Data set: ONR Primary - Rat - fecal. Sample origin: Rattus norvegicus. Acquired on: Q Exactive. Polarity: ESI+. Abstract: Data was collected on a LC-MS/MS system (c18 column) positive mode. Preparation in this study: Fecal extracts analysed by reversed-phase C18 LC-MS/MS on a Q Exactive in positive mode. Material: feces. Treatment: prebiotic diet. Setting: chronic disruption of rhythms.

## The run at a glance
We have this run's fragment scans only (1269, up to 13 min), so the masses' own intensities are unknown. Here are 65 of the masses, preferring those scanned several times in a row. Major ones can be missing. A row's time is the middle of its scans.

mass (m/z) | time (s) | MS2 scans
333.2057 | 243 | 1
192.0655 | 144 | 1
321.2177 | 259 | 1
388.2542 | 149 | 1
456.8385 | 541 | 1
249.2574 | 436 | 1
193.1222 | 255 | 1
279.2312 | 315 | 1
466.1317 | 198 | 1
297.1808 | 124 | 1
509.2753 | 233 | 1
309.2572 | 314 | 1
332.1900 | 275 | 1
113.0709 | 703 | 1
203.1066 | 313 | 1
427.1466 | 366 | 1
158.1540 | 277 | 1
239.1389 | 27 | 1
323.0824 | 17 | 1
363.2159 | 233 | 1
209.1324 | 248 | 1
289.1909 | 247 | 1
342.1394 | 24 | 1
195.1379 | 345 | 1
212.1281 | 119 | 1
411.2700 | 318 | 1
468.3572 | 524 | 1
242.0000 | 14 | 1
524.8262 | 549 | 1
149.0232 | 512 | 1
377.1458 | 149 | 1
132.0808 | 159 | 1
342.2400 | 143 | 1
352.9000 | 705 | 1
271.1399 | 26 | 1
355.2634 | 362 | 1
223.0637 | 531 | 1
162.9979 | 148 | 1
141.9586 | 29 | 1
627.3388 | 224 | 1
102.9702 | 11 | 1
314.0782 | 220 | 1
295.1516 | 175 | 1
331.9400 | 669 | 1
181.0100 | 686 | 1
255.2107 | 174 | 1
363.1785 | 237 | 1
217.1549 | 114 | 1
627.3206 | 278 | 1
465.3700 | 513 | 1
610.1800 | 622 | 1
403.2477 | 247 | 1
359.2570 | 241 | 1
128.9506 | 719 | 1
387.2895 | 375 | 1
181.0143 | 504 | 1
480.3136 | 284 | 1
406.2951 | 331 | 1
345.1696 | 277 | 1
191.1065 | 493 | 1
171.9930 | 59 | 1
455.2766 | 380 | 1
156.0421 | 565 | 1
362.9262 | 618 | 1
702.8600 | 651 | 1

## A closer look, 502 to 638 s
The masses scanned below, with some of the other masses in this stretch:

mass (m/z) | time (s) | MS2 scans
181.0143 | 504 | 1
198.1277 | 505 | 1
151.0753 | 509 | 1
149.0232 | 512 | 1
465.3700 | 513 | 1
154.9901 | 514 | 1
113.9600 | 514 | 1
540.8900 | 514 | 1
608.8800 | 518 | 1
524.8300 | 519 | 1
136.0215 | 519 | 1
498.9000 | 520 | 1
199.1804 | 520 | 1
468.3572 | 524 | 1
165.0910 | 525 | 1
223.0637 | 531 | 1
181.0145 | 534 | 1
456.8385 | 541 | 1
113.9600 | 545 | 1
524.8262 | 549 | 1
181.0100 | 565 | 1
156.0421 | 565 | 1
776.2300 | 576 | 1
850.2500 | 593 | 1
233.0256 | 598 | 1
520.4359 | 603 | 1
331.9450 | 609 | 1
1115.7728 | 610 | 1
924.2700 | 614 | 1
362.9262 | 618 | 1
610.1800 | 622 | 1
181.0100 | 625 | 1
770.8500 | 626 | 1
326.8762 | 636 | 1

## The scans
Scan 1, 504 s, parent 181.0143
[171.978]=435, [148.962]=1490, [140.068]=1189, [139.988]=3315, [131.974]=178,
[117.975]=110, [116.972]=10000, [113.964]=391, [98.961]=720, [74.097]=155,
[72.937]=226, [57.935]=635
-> Likely inorganic or metal-containing ion. (p = 0.80)

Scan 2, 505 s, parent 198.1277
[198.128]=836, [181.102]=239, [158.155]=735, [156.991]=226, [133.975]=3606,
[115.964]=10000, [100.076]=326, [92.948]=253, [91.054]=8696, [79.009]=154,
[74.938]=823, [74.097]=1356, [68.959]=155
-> Composition C14H16N+; not identified further. Much of the strong signal is not assigned to this ion.

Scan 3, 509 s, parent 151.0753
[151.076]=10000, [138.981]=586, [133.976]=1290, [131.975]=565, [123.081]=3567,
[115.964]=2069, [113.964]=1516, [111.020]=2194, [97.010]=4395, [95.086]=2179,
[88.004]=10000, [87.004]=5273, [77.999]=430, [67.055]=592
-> Best ion formula, uncertain: C9H11O2+. The call may need more than this one scan. Much of the strong signal is not assigned to this ion.

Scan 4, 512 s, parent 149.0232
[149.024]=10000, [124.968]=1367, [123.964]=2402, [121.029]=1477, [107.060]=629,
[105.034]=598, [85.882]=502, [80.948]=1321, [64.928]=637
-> Composition C8H5O3+; not identified further.

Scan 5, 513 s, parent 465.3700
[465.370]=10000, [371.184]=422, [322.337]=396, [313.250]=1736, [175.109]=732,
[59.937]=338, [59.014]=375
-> C30H50NaO2+; most likely C30H50O2 as [M+Na]+. No structure assigned. (p = 0.70).
Chance of each structure for C30H50O2 [M+Na]+: Betulin, C=C(C)C1CCC2(CO)CCC3(C)C(CCC4C5(C)CCC(O)C(C)(C)C5CCC43C)C12, p=0.10; not listed, p=0.90
Annotated peaks: 465.370 = C30H50NaO2+ precursor; 313.250 = C20H34NaO+; 175.109 = C10H16NaO+

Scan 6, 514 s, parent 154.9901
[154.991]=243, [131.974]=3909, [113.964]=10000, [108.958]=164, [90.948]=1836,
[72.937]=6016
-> Likely inorganic or metal-containing ion. (p = 0.80)

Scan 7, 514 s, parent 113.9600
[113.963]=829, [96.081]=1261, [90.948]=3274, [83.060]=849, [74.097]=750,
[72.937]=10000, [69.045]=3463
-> Likely inorganic or metal-containing ion. (p = 0.80)

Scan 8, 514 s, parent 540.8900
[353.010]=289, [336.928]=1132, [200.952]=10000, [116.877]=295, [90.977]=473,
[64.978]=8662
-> Likely inorganic or metal-containing ion. (p = 0.80)

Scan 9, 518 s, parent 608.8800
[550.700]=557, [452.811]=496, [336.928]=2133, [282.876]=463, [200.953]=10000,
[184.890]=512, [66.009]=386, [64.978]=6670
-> Likely inorganic or metal-containing ion. (p = 0.80)

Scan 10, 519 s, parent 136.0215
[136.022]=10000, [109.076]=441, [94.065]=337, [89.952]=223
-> Best ion formula, uncertain: C7H6NS+.

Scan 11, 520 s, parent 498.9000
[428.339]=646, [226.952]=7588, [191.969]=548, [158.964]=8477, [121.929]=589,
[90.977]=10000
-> Likely salt cluster ion. (p = 0.96)

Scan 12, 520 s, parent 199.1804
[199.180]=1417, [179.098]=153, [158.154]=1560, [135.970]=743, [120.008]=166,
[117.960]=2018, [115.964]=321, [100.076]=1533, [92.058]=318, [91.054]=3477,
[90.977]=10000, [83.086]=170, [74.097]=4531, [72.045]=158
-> Best ion formula, uncertain: C11H23N2O+.

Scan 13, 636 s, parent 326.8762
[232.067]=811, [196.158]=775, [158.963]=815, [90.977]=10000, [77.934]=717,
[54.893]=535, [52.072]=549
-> Likely inorganic or metal-containing ion. (p = 0.65)

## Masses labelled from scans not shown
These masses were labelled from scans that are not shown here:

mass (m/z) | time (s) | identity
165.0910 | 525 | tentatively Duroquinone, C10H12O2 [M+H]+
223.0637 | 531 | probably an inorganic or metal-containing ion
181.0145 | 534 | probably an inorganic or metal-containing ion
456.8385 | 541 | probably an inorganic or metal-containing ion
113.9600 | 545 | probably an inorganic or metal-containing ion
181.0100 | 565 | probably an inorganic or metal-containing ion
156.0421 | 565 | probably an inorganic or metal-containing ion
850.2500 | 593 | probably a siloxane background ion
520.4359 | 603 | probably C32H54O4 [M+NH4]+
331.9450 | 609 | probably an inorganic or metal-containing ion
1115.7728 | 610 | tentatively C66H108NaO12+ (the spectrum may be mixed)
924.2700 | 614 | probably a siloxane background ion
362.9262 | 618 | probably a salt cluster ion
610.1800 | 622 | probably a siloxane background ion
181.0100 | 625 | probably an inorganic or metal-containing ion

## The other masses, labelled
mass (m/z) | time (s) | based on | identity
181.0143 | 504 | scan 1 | probably an inorganic or metal-containing ion
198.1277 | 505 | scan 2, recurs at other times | probably C14H16N+ (the spectrum may be mixed) (perhaps background, or a peak's tail)
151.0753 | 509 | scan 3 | tentatively C9H11O2+ (the spectrum may be mixed)
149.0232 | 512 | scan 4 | probably C8H5O3+
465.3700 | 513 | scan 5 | probably C30H50O2 [M+Na]+
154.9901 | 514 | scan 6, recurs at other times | probably an inorganic or metal-containing ion (perhaps background, or a peak's tail)
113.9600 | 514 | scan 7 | probably an inorganic or metal-containing ion
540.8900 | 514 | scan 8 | probably an inorganic or metal-containing ion
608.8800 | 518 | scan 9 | probably an inorganic or metal-containing ion
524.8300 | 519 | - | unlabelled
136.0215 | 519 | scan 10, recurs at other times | tentatively C7H6NS+ (perhaps background, or a peak's tail)
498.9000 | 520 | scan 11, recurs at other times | probably a salt cluster ion (perhaps background, or a peak's tail)
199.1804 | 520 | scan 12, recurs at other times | tentatively C11H23N2O+ (perhaps background, or a peak's tail)
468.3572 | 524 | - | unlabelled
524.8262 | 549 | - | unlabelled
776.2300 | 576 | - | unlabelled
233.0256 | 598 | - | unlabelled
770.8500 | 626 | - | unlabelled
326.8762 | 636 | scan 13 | probably an inorganic or metal-containing ion